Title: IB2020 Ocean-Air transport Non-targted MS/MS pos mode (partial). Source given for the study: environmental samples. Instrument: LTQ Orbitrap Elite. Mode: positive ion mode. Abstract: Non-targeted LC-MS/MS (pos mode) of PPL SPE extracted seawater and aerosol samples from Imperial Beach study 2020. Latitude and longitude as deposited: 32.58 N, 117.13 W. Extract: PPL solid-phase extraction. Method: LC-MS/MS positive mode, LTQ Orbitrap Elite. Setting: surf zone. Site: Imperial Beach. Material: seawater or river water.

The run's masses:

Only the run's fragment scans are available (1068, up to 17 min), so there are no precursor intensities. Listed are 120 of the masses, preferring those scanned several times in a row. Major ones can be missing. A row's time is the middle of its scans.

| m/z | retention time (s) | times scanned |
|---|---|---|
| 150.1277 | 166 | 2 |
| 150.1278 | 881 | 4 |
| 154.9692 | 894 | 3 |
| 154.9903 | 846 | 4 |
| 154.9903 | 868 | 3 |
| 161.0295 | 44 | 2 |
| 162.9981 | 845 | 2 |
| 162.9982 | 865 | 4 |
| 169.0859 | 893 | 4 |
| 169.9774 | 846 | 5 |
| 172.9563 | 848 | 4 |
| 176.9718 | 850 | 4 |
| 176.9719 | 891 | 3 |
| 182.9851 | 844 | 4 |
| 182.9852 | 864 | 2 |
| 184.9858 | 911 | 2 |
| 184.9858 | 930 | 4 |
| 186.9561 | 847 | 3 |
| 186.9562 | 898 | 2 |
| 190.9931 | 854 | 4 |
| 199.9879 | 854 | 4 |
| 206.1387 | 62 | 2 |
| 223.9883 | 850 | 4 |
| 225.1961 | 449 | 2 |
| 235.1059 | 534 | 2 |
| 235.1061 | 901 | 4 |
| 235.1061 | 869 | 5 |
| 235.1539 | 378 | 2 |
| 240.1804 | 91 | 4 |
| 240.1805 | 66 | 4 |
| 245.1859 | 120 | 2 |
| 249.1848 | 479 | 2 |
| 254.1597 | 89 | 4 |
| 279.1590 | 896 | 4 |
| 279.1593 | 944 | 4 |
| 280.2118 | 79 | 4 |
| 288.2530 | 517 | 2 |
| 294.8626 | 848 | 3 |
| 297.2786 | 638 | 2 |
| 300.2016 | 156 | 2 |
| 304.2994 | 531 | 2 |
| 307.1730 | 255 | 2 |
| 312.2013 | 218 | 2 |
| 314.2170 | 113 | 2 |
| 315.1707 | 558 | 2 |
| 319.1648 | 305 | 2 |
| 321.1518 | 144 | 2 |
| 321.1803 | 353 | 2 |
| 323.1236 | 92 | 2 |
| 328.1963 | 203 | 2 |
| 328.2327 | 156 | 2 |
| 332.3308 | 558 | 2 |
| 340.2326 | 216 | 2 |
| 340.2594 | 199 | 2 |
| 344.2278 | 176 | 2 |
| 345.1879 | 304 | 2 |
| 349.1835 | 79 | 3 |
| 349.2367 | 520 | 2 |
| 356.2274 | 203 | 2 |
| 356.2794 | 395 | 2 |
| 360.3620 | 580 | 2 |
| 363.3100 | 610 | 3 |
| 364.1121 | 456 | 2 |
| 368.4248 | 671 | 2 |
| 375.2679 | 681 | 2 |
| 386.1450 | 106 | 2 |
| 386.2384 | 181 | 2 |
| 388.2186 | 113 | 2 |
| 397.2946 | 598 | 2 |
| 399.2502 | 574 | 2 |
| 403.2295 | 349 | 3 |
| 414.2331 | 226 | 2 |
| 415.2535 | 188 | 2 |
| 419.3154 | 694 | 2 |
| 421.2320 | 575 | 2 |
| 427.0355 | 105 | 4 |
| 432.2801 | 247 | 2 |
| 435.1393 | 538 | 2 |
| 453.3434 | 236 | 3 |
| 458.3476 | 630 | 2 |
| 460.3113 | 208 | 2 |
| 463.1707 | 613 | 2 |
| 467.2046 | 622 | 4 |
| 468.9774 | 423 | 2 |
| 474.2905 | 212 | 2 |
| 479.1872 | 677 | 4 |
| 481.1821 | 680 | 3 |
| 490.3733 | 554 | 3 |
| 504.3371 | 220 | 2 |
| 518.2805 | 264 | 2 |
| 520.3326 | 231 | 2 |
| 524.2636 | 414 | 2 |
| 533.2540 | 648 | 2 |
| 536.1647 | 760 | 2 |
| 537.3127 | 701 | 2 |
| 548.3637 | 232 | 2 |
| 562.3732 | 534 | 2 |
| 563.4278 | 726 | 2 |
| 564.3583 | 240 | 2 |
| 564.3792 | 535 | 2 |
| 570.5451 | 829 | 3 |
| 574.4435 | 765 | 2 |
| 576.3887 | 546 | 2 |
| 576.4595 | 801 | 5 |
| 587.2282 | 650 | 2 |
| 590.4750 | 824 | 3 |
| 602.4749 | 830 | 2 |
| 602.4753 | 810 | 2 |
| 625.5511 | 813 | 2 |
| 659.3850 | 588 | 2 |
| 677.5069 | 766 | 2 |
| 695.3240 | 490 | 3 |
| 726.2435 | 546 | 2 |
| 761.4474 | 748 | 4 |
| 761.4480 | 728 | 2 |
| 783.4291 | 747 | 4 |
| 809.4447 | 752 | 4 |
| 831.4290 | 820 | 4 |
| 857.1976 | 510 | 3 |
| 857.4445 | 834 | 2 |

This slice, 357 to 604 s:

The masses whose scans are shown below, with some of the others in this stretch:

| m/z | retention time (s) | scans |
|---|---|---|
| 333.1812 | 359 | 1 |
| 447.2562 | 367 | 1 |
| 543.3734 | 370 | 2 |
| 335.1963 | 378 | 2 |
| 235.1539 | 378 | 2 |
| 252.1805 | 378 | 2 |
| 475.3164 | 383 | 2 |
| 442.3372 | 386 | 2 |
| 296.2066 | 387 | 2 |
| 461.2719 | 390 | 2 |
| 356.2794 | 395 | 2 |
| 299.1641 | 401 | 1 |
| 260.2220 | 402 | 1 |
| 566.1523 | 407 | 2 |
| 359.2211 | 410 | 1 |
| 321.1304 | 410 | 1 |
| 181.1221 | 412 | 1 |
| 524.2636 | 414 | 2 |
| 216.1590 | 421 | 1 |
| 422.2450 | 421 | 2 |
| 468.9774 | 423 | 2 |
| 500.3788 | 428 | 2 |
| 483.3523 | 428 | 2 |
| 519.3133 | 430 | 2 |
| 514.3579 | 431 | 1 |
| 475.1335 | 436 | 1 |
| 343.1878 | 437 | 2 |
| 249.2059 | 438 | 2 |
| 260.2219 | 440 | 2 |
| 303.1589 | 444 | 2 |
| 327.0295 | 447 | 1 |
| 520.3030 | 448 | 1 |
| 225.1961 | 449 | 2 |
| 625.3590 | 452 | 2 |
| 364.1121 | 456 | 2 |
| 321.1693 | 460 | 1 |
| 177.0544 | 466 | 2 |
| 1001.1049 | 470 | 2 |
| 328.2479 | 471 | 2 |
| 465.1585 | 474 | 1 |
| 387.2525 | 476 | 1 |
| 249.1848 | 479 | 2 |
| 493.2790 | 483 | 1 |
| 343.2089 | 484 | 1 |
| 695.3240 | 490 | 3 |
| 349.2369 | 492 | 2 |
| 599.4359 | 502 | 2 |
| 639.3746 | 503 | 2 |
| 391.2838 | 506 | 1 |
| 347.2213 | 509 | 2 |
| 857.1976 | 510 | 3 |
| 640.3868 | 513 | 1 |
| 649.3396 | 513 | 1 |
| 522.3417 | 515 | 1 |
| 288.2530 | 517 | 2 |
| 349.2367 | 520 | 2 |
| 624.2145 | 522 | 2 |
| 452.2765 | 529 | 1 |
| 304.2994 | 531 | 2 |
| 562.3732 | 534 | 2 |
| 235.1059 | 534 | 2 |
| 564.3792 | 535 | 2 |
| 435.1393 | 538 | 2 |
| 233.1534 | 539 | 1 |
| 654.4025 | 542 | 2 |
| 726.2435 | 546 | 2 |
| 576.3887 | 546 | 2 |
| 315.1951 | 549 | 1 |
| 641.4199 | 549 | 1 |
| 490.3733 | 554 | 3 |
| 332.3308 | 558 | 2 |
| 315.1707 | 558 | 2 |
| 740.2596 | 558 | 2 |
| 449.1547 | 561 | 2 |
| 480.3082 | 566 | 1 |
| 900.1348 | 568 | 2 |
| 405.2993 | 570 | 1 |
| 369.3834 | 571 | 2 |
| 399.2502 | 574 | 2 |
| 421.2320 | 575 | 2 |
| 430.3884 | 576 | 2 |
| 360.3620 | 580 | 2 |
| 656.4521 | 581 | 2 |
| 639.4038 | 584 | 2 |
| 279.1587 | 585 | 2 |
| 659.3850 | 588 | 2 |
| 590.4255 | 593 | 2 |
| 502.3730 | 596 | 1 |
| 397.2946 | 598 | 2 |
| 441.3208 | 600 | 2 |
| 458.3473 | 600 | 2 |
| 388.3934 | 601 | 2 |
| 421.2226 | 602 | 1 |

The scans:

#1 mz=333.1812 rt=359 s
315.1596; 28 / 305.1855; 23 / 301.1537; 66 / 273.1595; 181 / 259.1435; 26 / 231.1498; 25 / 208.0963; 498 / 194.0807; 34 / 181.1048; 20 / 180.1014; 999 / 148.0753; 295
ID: C18H25N2O4+; most likely C18H24N2O4 as [M+H]+. No structure assigned. Confidence 0.96.
Annotated peaks: 301.1537 C17H21N2O3+ (loss of CH4O) | 273.1595 C16H21N2O2+ (loss of C2H4O2) | 208.0963 C11H14NO3+ (loss of C7H11NO) | 180.1014 C10H14NO2+ (loss of C8H11NO2) | 148.0753 C9H10NO+ (loss of C9H15NO3)

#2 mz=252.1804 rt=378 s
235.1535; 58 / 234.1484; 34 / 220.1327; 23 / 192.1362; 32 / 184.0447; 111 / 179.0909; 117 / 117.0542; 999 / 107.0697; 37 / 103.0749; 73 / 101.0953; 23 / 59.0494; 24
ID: C11H26NO5+; most likely C11H22O5 as [M+NH4]+. No structure assigned. Confidence 0.97. Class: Carboxylic acids and derivatives.
Annotated peaks: 235.1535 C11H23O5+ (loss of NH3) | 179.0909 C7H15O5+ (loss of C4H11N) | 117.0542 C5H9O3+ | 103.0749 C5H11O2+ (loss of C6H15NO3)
Ranked candidates for C11H22O5 [M+NH4]+: methyl 2-[2-(2-butoxyethoxy)ethoxy]acetate, CCCCOCCOCCOCC(=O)OC: 47% | CCCCOCCOCCOC(=O)COC (in silico): 3% | not listed: 50%

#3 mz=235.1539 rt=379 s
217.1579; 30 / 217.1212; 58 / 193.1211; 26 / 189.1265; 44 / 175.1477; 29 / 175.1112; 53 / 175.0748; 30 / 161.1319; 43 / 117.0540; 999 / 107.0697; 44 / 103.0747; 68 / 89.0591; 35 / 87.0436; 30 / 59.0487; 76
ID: Elutes with scan 2, and together they fit one molecule, C11H22O5, as [M+NH4]+ there and [M+H]+ here. [M+H]+ of C11H22O5; a weak lead is methyl 2-[2-(2-butoxyethoxy)ethoxy]acetate, CCCCOCCOCCOCC(=O)OC or something close to it. Confidence 0.51.
Annotated peaks: 117.0540 C5H9O3+ (loss of C6H14O2) | 107.0697 C4H11O3+ (loss of C7H12O2) | 103.0747 C5H11O2+ (loss of C6H12O3) | 59.0487 C3H7O+ (loss of C8H16O4)
Ranked candidates for C11H22O5 [M+H]+: methyl 2-[2-(2-butoxyethoxy)ethoxy]acetate, CCCCOCCOCCOCC(=O)OC: 38% | not listed: 62%

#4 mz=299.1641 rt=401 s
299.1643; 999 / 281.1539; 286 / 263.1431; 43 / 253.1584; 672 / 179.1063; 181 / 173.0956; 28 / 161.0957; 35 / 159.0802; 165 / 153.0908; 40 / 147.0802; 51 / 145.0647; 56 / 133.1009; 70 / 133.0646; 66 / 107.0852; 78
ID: C19H23O3+; most likely C19H22O3 as [M+H]+. No structure assigned. Confidence 0.78.
Annotated peaks: 299.1643 precursor | 263.1431 C19H19O+ (loss of 2 H2O) | 253.1584 C18H21O+ (loss of CH2O2) | 179.1063 C11H15O2+ (loss of C8H8O) | 173.0956 C12H13O+ (loss of C7H10O2) | 161.0957 C11H13O+ (loss of C8H10O2) | 159.0802 C11H11O+ (loss of C8H12O2) | 153.0908 C9H13O2+ (loss of C10H10O) | 147.0802 C10H11O+ (loss of C9H12O2) | 145.0647 C10H9O+ (loss of C9H14O2) | 133.1009 C10H13+ (loss of C9H10O3) | 133.0646 C9H9O+ (loss of C10H14O2) | 107.0852 C8H11+ (loss of C11H12O3)
Ranked candidates for C19H22O3 [M+H]+: CC12CCC3C(C=CC4=CC(=O)C=CC43C)C1CCC(=O)O2: 4% | C=C1CC2C(CCC3(C)C(=O)OCC23)C2(C)C=CC(=O)C=C12: 4% | CC12CCC3c4ccc(O)cc4CCC3C1CC=C2C(=O)O: 4% | not listed: 88%

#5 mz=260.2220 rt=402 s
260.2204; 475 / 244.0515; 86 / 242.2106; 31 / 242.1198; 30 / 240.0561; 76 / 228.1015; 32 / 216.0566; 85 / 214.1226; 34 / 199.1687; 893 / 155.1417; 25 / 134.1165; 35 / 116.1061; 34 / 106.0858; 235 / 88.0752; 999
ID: C14H30NO3+; most likely C14H29NO3 as [M+H]+. No structure assigned. Confidence 0.98. Class: Fatty Acyls.
Annotated peaks: 260.2204 precursor | 199.1687 C12H23O2+ (loss of C2H7NO) | 106.0858 C4H12NO2+ (loss of C10H18O) | 88.0752 C4H10NO+ (loss of C10H20O2)

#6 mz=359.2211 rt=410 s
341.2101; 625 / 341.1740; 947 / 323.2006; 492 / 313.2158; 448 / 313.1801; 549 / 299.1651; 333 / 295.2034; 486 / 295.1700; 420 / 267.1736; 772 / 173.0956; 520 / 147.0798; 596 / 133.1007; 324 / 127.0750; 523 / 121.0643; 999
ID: C22H31O4+; most likely C22H30O4 as [M+H]+. No structure assigned. Confidence 0.94. Class: Steroids and steroid derivatives.
Annotated peaks: 341.2101 C22H29O3+ (loss of H2O) | 323.2006 C22H27O2+ (loss of 2 H2O) | 313.2158 C21H29O2+ (loss of CH2O2) | 267.1736 C19H23O+ (loss of C3H8O3) | 173.0956 C12H13O+ (loss of C10H18O3) | 147.0798 C10H11O+ | 133.1007 C10H13+ | 127.0750 C7H11O2+ | 121.0643 C8H9O+

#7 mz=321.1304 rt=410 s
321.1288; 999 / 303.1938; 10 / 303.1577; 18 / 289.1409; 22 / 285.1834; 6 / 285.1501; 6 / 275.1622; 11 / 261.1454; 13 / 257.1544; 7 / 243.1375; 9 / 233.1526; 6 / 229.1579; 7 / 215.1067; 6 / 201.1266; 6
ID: Likely calcium adduct ion: CaC15H25N2OS+. Confidence 0.53.

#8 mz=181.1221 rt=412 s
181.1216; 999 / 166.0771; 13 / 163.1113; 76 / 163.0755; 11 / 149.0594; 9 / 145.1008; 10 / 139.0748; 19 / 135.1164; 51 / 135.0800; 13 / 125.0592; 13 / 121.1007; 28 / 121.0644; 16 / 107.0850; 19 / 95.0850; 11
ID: Ion formula C11H17O2+; adduct and structure open. Confidence 1.00.
Annotated peaks: 181.1216 precursor | 163.1113 C11H15O+ (loss of H2O) | 145.1008 C11H13+ (loss of 2 H2O) | 139.0748 C8H11O2+ (loss of C3H6) | 135.1164 C10H15+ (loss of CH2O2) | 135.0800 C9H11O+ (loss of C2H6O) | 125.0592 C7H9O2+ (loss of C4H8) | 121.1007 C9H13+ (loss of C2H4O2) | 121.0644 C8H9O+ (loss of C3H8O) | 107.0850 C8H11+ (loss of C3H6O2) | 95.0850 C7H11+ (loss of C4H6O2)
Ranked candidates for C11H16O2 [M+H]+: Dihydroactinidiolide, CC1(C)CCCC2(C)OC(=O)C=C12: 26% | 4,4-dimethyl-2-(2-oxopropyl)cyclohex-2-en-1-one, CC(=O)CC1=CC(C)(C)CCC1=O: 3% | not listed: 71%

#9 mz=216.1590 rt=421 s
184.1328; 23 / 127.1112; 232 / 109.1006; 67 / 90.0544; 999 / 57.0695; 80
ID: C11H22NO3+; most likely C11H21NO3 as [M+H]+. No structure assigned. Confidence 0.99. Class: Carboxylic acids and derivatives.
Annotated peaks: 127.1112 C8H15O+ (loss of C3H7NO2) | 109.1006 C8H13+ (loss of C3H9NO3) | 90.0544 C3H8NO2+ (loss of C8H14O) | 57.0695 C4H9+ (loss of C7H13NO3)

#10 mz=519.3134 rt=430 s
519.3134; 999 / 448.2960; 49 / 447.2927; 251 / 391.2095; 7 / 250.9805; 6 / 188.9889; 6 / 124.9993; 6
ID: [M+Na]+ of C24H48O10; best candidate, uncertain: CCCCCCCOCCOCCOCCOCCOCCOCCOCCOCCC(=O)O. Confidence 0.62.
Ranked candidates for C24H48O10 [M+Na]+: CCCCCCCOCCOCCOCCOCCOCCOCCOCCOCCC(=O)O: 62% | not listed: 38%

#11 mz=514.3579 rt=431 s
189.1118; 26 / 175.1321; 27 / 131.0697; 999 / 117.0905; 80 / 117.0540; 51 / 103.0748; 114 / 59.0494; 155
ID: Comes out with scan 10, and the two masses fit one molecule, C24H48O10, as [M+Na]+ there and [M+NH4]+ here. That would make the ion C24H52NO10+.
Annotated peaks: 131.0697 C6H11O3+ | 117.0905 C6H13O2+ | 117.0540 C5H9O3+ | 103.0748 C5H11O2+ | 59.0494 C3H7O+
Ranked candidates for C24H48O10 [M+NH4]+: CC(O)COC(C)COC(C)COC(C)COC(C)COC(C)COC(C)COC(C)C(=O)O (in silico): 13% | CC(O)COC(C)COC(C)COC(C)COC(C)COC(C)COC(C)COCCC(=O)O: 10% | CC(O)COC(C)COC(C)COC(C)C(=O)OC(C)COC(C)COC(C)COC(C)CO: 4% | not listed: 73%

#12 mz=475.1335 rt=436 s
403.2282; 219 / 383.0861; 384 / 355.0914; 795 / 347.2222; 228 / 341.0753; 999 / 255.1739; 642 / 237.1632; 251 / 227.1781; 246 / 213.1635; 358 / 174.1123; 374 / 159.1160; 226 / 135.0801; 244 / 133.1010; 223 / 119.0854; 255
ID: Small ions: 174.1123 C8H16NO3+, 159.1160 C12H15+, 135.0801 C9H11O+, 133.1010 C10H13+, 119.0854 C9H11+.

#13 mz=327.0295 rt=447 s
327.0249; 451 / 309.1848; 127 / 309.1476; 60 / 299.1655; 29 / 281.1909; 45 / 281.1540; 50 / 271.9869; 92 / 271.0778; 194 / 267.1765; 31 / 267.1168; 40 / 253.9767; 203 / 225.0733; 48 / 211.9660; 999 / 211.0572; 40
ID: C14H13Cl2N2O3+; most likely C14H12Cl2N2O3 as [M+H]+. No structure assigned. Confidence 0.84.
Annotated peaks: 327.0249 precursor | 271.9869 C11H8Cl2NO3+ (loss of C3H5N) | 253.9767 C11H6Cl2NO2+ (loss of C3H7NO) | 211.9660 C9H4Cl2NO+ (loss of C5H9NO2)

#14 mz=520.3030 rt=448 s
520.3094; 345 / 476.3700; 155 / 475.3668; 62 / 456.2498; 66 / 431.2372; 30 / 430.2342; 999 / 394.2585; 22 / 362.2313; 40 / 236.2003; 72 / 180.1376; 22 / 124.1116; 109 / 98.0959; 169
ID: Small ions: 124.1116 C8H14N+, 98.0959 C6H12N+.

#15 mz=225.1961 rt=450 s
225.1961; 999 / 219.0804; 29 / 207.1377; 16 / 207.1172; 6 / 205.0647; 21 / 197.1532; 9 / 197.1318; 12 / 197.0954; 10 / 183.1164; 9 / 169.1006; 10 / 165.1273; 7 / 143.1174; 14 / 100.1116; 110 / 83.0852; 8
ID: Likely Dicyclohexylurea, O=C(NC1CCCCC1)NC1CCCCC1 (C13H24N2O, [M+H]+). Confidence 0.82. Class: Organic carbonic acids and derivatives.
Annotated peaks: 225.1961 precursor | 165.1273 C11H17O+ (loss of C2H8N2) | 143.1174 C7H15N2O+ (*NC(=O)NC1CCCCC1) | 100.1116 C6H14N+ (*NC1CCCCC1) | 83.0852 C6H11+ (*C1CCCCC1)
Ranked candidates for C13H24N2O [M+H]+: Dicyclohexylurea, O=C(NC1CCCCC1)NC1CCCCC1: 82% | not listed: 18%

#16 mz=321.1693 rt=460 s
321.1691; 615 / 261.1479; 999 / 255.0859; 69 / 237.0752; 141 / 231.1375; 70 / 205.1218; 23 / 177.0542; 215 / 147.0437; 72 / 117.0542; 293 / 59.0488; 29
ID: C18H25O5+; most likely C18H24O5 as [M+H]+. No structure assigned. Confidence 0.89.
Annotated peaks: 321.1691 precursor | 261.1479 C16H21O3+ (loss of C2H4O2) | 237.0752 C12H13O5+ (loss of C6H12) | 231.1375 C15H19O2+ (loss of C3H6O3) | 177.0542 C10H9O3+ (loss of C8H16O2) | 147.0437 C9H7O2+ (loss of C9H18O3) | 117.0542 C5H9O3+

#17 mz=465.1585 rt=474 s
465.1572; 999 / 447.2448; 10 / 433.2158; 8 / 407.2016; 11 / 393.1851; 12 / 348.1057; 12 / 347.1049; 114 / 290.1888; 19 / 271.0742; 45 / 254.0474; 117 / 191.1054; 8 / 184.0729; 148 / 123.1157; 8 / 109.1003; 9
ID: Small ions: 109.1003 C8H13+. Formula candidates: C24H25N4O4S+, score 0.29.

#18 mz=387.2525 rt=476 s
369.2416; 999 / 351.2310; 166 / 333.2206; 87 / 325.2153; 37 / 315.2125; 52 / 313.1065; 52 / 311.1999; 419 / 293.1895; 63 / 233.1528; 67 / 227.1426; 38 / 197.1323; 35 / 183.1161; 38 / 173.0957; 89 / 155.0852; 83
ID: C24H35O4+; most likely C24H34O4 as [M+H]+. No structure assigned. Confidence 0.84. Class: Steroids and steroid derivatives.
Annotated peaks: 369.2416 C24H33O3+ (loss of H2O) | 351.2310 C24H31O2+ (loss of 2 H2O) | 333.2206 C24H29O+ (loss of 3 H2O) | 311.1999 C21H27O2+ (loss of C3H8O2) | 293.1895 C21H25O+ | 233.1528 C15H21O2+ (loss of C9H14O2) | 173.0957 C12H13O+ | 155.0852 C12H11+
Ranked candidates for C24H34O4 [M+H]+: 12alpha-hydroxy-3-oxochola-4,6-dien-24-oate, CC(CCC(=O)O)C1CCC2C3C=CC4=CC(=O)CCC4(C)C3CC(O)C12C: 37% | not listed: 63%

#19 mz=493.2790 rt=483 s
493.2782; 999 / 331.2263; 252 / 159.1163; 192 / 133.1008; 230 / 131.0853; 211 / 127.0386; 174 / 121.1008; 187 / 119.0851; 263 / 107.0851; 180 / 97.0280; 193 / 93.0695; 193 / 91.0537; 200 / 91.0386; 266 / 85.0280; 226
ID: Ion formula C27H41O8+; adduct and structure open. Confidence 0.97.
Annotated peaks: 493.2782 precursor | 331.2263 C21H31O3+ (loss of C6H10O5) | 159.1163 C12H15+ | 133.1008 C10H13+ | 131.0853 C10H11+ | 127.0386 C6H7O3+ | 121.1008 C9H13+ | 119.0851 C9H11+ | 107.0851 C8H11+ | 97.0280 C5H5O2+ | 93.0695 C7H9+ | 91.0537 C7H7+ | 91.0386 C3H7O3+ | 85.0280 C4H5O2+

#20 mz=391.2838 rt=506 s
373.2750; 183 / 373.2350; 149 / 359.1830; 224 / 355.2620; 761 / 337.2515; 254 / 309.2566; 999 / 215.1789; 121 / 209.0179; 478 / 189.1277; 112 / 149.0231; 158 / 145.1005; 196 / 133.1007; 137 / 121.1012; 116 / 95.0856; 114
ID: C24H39O4+; most likely C24H38O4 as [M+H]+. No structure assigned. Confidence 0.94. Class: Steroids and steroid derivatives.
Annotated peaks: 355.2620 C24H35O2+ (loss of 2 H2O) | 337.2515 C24H33O+ (loss of 3 H2O) | 309.2566 C23H33+ | 215.1789 C16H23+ (loss of C8H16O4) | 189.1277 C13H17O+ | 149.0231 C8H5O3+ | 145.1005 C11H13+ | 133.1007 C10H13+ | 121.1012 C9H13+ | 95.0856 C7H11+
Ranked candidates for C24H38O4 [M+H]+: 12-Ketolithocholic acid, CC(CCC(=O)O)C1CCC2C3CCC4CC(O)CCC4(C)C3CC(=O)C12C: 14% | 7beta-Hydroxy-12-oxo-5beta-cholan-24-oic Acid, CC(CCC(=O)O)C1CCC2C3C(O)CC4CCCCC4(C)C3CC(=O)C12C: 5% | CC(CC(O)C(=O)O)C1CCC2C3CCC4CCCCC4(C)C3CC(=O)C12C: 3% | not listed: 78%

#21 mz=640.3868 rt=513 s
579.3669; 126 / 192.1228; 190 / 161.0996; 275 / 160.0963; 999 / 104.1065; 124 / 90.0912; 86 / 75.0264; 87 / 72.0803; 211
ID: Small ions: 160.0963 C7H14NO3+, 104.1065 C5H14NO+, 90.0912 C4H12NO+, 72.0803 C4H10N+.

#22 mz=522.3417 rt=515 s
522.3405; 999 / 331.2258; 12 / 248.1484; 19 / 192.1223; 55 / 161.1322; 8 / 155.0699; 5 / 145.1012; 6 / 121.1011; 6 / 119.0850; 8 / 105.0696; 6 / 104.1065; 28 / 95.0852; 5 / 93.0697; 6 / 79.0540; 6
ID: Precursor ion composition C29H48NO7+; no structure assigned.
Annotated peaks: 522.3405 precursor | 331.2258 C21H31O3+ (loss of C8H17NO4) | 248.1484 C11H22NO5+ | 192.1223 C8H18NO4+ | 161.1322 C12H17+ | 155.0699 C8H11O3+ | 145.1012 C11H13+ | 121.1011 C9H13+ | 119.0850 C9H11+ | 105.0696 C8H9+ | 104.1065 C5H14NO+ | 95.0852 C7H11+ | 93.0697 C7H9+ | 79.0540 C6H7+

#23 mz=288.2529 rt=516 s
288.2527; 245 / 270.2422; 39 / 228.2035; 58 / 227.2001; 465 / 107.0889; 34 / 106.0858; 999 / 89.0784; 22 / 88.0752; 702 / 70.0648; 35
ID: [M+H]+ of Lauryl diethanolamide (C16H33NO3); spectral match. CCCCCCCCCCCC(=O)N(CCO)CCO Branching and double-bond position are not determined by this spectrum. Class: Lipids and lipid-like molecules > Fatty Acyls.
Annotated peaks: 288.2527 precursor | 270.2422 C16H32NO2+ (loss of H2O) | 227.2001 C14H27O2+ (loss of C2H7NO) | 106.0858 C4H12NO2+ (loss of C12H22O) | 88.0752 C4H10NO+ | 70.0648 C4H8N+

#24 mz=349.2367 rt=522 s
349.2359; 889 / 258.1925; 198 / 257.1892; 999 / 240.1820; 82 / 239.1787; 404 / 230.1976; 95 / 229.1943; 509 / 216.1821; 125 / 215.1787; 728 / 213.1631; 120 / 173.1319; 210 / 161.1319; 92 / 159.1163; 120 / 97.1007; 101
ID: Ion formula C21H33O4+; adduct and structure open. Confidence 1.00.
Annotated peaks: 349.2359 precursor | 257.1892 C18H25O+ (loss of C3H8O3) | 239.1787 C18H23+ | 229.1943 C17H25+ (loss of C4H8O4) | 215.1787 C16H23+ (loss of C5H10O4) | 213.1631 C16H21+ (loss of C5H12O4) | 173.1319 C13H17+ (loss of C8H16O4) | 161.1319 C12H17+ (loss of C9H16O4) | 159.1163 C12H15+ (loss of C9H18O4) | 97.1007 C7H13+

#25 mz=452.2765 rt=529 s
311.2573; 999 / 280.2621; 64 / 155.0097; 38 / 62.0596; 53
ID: Ion formula C21H43NO7P+; adduct and structure open. Confidence 0.99. Class: Glycerophospholipids.
Annotated peaks: 311.2573 C19H35O3+ (loss of C2H8NO4P) | 280.2621 C18H34NO+ (loss of C3H9O6P) | 62.0596 C2H8NO+

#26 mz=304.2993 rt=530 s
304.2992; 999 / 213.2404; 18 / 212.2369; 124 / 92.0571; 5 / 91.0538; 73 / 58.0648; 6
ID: [M]+ of C21H38N: Benzododecinium, CCCCCCCCCCCC[N+](C)(C)Cc1ccccc1, or an isomer much like it. Confidence 0.93. Class: Benzene and substituted derivatives.
Annotated peaks: 304.2992 precursor | 212.2369 C14H30N+ (loss of C7H8) | 91.0538 C7H7+ | 58.0648 C3H8N+

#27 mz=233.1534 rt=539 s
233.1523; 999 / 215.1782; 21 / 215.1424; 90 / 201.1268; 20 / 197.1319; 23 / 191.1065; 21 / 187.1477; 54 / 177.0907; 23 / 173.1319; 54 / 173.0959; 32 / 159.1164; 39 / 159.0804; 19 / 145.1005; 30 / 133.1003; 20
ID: Ion formula C15H21O2+; adduct and structure open. Confidence 1.00.
Annotated peaks: 233.1523 precursor | 215.1424 C15H19O+ (loss of H2O) | 201.1268 C14H17O+ (loss of CH4O) | 197.1319 C15H17+ (loss of 2 H2O) | 191.1065 C12H15O2+ (loss of C3H6) | 187.1477 C14H19+ (loss of CH2O2) | 177.0907 C11H13O2+ (loss of C4H8) | 173.1319 C13H17+ (loss of C2H4O2) | 173.0959 C12H13O+ (loss of C3H8O) | 159.1164 C12H15+ (loss of C3H6O2) | 159.0804 C11H11O+ (loss of C4H10O) | 145.1005 C11H13+ (loss of C4H8O2) | 133.1003 C10H13+ (loss of C5H8O2)

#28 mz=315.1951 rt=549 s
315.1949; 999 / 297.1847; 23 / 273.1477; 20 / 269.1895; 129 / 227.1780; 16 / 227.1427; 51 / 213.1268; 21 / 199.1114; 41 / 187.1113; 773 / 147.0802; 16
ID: Putatively 1,4a-dimethyl-9-oxo-7-propan-2-yl-3,4,10,10a-tetrahydro-2H-phenanthrene-1-carboxylic acid (C20H26O3, [M+H]+): CC1(C(=O)O)CCCC2(C)c3ccc(C(C)C)cc3C(=O)CC12. Belongs to Lipids and lipid-like molecules > Prenol lipids.
Annotated peaks: 315.1949 precursor | 273.1477 C17H21O3+ (loss of C3H6) | 269.1895 C19H25O+ (loss of CH2O2) | 227.1780 C17H23+ (loss of C3H4O3) | 227.1427 C16H19O+ (loss of C4H8O2) | 213.1268 C15H17O+ (loss of C5H10O2) | 199.1114 C14H15O+ (loss of C6H12O2) | 187.1113 C13H15O+ (loss of C7H12O2) | 147.0802 C10H11O+ (loss of C10H16O2)

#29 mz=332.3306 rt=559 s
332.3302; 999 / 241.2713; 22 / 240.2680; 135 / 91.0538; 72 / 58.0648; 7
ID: [M]+ of C23H42N: Benzyl-dimethyl-tetradecylammonium, CCCCCCCCCCCCCC[N+](C)(C)Cc1ccccc1, or an isomer much like it. Confidence 0.95. Class: Benzene and substituted derivatives.
Annotated peaks: 332.3302 precursor | 240.2680 C16H34N+ (loss of C7H8) | 91.0538 C7H7+ | 58.0648 C3H8N+

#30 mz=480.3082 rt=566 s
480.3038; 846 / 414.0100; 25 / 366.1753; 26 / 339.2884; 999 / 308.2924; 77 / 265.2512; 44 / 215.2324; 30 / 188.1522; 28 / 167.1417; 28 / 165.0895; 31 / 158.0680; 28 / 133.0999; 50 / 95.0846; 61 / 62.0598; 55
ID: Level 3: LPE 18:1 | C23H46NO7P | [M+H]+. Double-bond position and branching are not determined.
Annotated peaks: 480.3038 precursor | 339.2884 C21H39O3+ (loss of C2H8NO4P) | 265.2512 C18H33O+ | 133.0999 C10H13+ | 95.0846 C7H11+ | 62.0598 C2H8NO+

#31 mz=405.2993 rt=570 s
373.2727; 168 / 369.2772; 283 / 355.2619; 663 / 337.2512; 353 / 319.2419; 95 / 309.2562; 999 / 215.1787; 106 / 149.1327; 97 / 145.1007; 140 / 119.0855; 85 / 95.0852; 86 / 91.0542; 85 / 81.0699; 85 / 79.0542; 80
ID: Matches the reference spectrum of methyl (3alpha)-3-hydroxy-12-oxocholan-24-oate. Formula C25H40O4, ion [M+H]+, structure COC(=O)CCC(C)C1CCC2C3CCC4CC(O)CCC4(C)C3CC(=O)C12C. A positional isomer or stereoisomer could give the same spectrum. (Lipids and lipid-like molecules > Steroids and steroid derivatives).
Annotated peaks: 373.2727 C24H37O3+ (loss of CH4O) | 369.2772 C25H37O2+ (loss of 2 H2O) | 355.2619 C24H35O2+ | 337.2512 C24H33O+ | 319.2419 C24H31+ | 309.2562 C23H33+ | 215.1787 C16H23+ (loss of C9H18O4) | 149.1327 C11H17+ | 145.1007 C11H13+ | 119.0855 C9H11+ | 95.0852 C7H11+ | 91.0542 C7H7+ | 81.0699 C6H9+

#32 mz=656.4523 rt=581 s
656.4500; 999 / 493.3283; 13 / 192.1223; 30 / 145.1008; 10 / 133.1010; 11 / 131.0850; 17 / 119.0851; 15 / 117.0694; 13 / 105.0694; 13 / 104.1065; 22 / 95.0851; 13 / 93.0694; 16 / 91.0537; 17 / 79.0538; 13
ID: Formula candidates: C39H62NO7+, score 0.60. The first would be C39H61NO7 as [M+H]+. Assuming C39H62NO7+: assigned ions: 493.3283 C32H45O4+, 192.1223 C8H18NO4+, 145.1008 C11H13+, 133.1010 C10H13+, 131.0850 C10H11+, 119.0851 C9H11+, 117.0694 C9H9+, 105.0694 C8H9+, 104.1065 C5H14NO+, 95.0851 C7H11+, 93.0694 C7H9+, 91.0537 C7H7+, 79.0538 C6H7+.

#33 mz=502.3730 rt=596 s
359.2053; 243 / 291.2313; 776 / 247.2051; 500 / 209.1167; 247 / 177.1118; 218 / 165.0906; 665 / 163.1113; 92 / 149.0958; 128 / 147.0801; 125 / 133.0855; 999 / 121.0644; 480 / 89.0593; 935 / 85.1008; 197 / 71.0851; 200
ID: Ion formula C27H52NO7+; adduct and structure open. Confidence 1.00. Class: Benzene and substituted derivatives.
Annotated peaks: 359.2053 C18H31O7+ (loss of C9H21N) | 247.2051 C17H27O+ | 209.1167 C12H17O3+ | 165.0906 C10H13O2+ | 163.1113 C11H15O+ | 149.0958 C10H13O+ | 147.0801 C10H11O+ | 121.0644 C8H9O+ | 85.1008 C6H13+ | 71.0851 C5H11+

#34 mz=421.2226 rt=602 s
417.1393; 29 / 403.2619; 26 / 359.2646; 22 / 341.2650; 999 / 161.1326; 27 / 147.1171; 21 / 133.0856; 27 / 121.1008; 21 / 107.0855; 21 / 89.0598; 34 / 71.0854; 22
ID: C18H38NaO7S+; most likely C18H38O7S as [M+Na]+. No structure assigned. Confidence 0.94. Class: Organic sulfuric acids and derivatives.
Annotated peaks: 341.2650 C18H38NaO4+ (loss of SO3)
Ranked candidates for C18H38O7S [M+Na]+: 2-[2-(2-dodecoxyethoxy)ethoxy]ethyl hydrogen sulfate, CCCCCCCCCCCCOCCOCCOCCOS(=O)(=O)O: 28% | not listed: 72%

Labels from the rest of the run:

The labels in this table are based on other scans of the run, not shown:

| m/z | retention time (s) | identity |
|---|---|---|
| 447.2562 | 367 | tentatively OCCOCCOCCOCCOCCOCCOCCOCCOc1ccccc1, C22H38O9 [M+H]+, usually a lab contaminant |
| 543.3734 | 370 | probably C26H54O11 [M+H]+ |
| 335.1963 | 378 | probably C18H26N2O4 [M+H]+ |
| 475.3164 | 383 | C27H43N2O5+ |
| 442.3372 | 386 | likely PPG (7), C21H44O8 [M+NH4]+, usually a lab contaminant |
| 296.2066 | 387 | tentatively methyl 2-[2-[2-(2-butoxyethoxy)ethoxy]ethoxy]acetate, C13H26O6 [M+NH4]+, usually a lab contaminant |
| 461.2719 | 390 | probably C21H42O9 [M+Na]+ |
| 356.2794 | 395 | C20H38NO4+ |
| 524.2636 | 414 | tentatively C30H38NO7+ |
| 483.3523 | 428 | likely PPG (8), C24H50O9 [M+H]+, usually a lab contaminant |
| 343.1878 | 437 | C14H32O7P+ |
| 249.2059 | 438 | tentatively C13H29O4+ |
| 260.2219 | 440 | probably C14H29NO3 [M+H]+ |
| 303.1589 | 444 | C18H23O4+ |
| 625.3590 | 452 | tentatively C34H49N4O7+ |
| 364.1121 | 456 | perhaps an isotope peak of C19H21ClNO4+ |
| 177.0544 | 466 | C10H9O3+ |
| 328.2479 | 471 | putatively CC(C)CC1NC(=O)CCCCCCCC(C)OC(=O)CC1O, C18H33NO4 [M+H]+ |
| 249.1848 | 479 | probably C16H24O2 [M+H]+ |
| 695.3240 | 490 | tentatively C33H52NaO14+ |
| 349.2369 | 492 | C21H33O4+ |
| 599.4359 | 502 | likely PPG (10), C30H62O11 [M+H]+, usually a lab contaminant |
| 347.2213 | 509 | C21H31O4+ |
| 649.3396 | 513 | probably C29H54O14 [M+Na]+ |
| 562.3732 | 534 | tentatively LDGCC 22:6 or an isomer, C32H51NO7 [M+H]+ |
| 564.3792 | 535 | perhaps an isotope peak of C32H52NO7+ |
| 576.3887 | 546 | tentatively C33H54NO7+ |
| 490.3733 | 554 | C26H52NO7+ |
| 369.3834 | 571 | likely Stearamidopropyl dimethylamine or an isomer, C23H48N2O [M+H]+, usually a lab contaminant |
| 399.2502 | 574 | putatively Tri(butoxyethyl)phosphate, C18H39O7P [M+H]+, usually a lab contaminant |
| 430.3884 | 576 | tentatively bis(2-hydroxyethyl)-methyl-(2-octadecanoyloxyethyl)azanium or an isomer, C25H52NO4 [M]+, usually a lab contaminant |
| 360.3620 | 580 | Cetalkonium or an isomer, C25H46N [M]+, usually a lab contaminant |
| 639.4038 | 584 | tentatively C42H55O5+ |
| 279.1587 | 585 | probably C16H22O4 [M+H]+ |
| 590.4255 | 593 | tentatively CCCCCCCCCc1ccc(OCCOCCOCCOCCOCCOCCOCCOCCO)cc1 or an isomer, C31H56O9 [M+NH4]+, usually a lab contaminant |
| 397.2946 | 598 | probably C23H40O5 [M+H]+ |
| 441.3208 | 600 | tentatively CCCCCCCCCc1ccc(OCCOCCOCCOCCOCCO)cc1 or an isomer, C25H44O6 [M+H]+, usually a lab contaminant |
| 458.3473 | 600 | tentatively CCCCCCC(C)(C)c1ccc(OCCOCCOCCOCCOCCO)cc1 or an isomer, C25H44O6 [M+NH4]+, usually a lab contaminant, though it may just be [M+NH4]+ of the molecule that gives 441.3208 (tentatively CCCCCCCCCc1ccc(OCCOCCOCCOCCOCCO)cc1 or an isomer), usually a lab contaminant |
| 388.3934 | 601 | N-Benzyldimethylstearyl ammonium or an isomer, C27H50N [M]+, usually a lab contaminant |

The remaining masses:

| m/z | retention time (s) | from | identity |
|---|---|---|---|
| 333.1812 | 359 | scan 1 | probably C18H24N2O4 [M+H]+ |
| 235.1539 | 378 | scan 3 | tentatively methyl 2-[2-(2-butoxyethoxy)ethoxy]acetate or an isomer, C11H22O5 [M+H]+, usually a lab contaminant |
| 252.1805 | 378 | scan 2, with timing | probably [M+NH4]+ of the molecule that gives 235.1539 (tentatively methyl 2-[2-(2-butoxyethoxy)ethoxy]acetate or an isomer), usually a lab contaminant |
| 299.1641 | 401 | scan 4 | probably C19H22O3 [M+H]+ |
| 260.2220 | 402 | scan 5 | probably C14H29NO3 [M+H]+ |
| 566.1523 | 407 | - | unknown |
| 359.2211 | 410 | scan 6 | probably C22H30O4 [M+H]+ |
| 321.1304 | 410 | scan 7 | probably a calcium adduct ion |
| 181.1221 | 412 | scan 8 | C11H17O2+ |
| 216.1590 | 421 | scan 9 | probably C11H21NO3 [M+H]+ |
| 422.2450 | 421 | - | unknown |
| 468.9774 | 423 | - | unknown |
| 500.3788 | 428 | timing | probably [M+NH4]+ of the molecule that gives 483.3523 (likely PPG (8)), usually a lab contaminant |
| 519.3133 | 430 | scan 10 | tentatively CCCCCCCOCCOCCOCCOCCOCCOCCOCCOCCC(=O)O, C24H48O10 [M+Na]+, usually a lab contaminant |
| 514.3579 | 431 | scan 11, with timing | probably [M+NH4]+ of the molecule that gives 519.3133 (tentatively CCCCCCCOCCOCCOCCOCCOCCOCCOCCOCCC(=O)O), usually a lab contaminant |
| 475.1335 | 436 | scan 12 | unknown |
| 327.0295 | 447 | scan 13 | probably C14H12Cl2N2O3 [M+H]+ |
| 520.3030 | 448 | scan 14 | unknown |
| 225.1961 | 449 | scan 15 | likely Dicyclohexylurea, C13H24N2O [M+H]+, usually a lab contaminant |
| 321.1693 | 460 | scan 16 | probably C18H24O5 [M+H]+ |
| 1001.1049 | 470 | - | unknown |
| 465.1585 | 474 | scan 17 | unknown |
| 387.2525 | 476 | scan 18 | probably C24H34O4 [M+H]+ |
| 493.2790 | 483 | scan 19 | C27H41O8+ |
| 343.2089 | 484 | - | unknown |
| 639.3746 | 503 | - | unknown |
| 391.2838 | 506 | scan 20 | probably C24H38O4 [M+H]+ |
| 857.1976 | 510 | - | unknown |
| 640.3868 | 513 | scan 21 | unknown |
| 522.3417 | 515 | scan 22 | C29H48NO7+ |
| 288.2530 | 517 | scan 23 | putatively Lauryl diethanolamide or an isomer, C16H33NO3 [M+H]+, usually a lab contaminant |
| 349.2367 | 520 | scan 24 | C21H33O4+ |
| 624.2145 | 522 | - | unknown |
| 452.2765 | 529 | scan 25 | C21H43NO7P+ |
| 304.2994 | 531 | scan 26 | Benzododecinium or an isomer, C21H38N [M]+, usually a lab contaminant |
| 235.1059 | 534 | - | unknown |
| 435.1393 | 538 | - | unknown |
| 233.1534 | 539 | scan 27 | C15H21O2+ |
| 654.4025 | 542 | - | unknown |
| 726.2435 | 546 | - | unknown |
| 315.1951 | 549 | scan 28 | putatively 1,4a-dimethyl-9-oxo-7-propan-2-yl-3,4,10,10a-tetrahydro-2H-phenanthrene-1-carboxylic acid, C20H26O3 [M+H]+ |
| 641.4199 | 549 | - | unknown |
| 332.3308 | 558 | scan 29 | Benzyl-dimethyl-tetradecylammonium or an isomer, C23H42N [M]+, usually a lab contaminant |
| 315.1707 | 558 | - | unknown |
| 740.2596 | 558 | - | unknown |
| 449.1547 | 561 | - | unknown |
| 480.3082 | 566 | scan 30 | LPE 18:1, C23H46NO7P [M+H]+ |
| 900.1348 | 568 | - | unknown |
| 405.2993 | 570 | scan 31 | putatively methyl (3alpha)-3-hydroxy-12-oxocholan-24-oate, C25H40O4 [M+H]+ |
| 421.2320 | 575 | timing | probably [M+Na]+ of the molecule that gives 399.2502 (putatively Tri(butoxyethyl)phosphate), usually a lab contaminant |
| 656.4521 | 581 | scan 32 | unknown |
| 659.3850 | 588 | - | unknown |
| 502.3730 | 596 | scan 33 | C27H52NO7+, in a PEG-type series, so probably a contaminant |
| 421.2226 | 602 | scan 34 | probably C18H38O7S [M+Na]+ |

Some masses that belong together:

- At 378 s, 2 masses probably come from one molecule, tentatively methyl 2-[2-(2-butoxyethoxy)ethoxy]acetate or an isomer (C11H22O5), usually a lab contaminant: 235.1539 [M+H]+ and 252.1805 [M+NH4]+.
- At 428 s, 2 masses probably come from one molecule, likely PPG (8) (C24H50O9), usually a lab contaminant: 483.3523 [M+H]+ and 500.3788 [M+NH4]+.
- At 430 s, 2 masses probably come from one molecule, tentatively CCCCCCCOCCOCCOCCOCCOCCOCCOCCOCCC(=O)O (C24H48O10), usually a lab contaminant: 519.3133 [M+Na]+ and 514.3579 [M+NH4]+.
- At 574 s, 2 masses probably come from one molecule, putatively Tri(butoxyethyl)phosphate (C18H39O7P), usually a lab contaminant: 399.2502 [M+H]+ and 421.2320 [M+Na]+.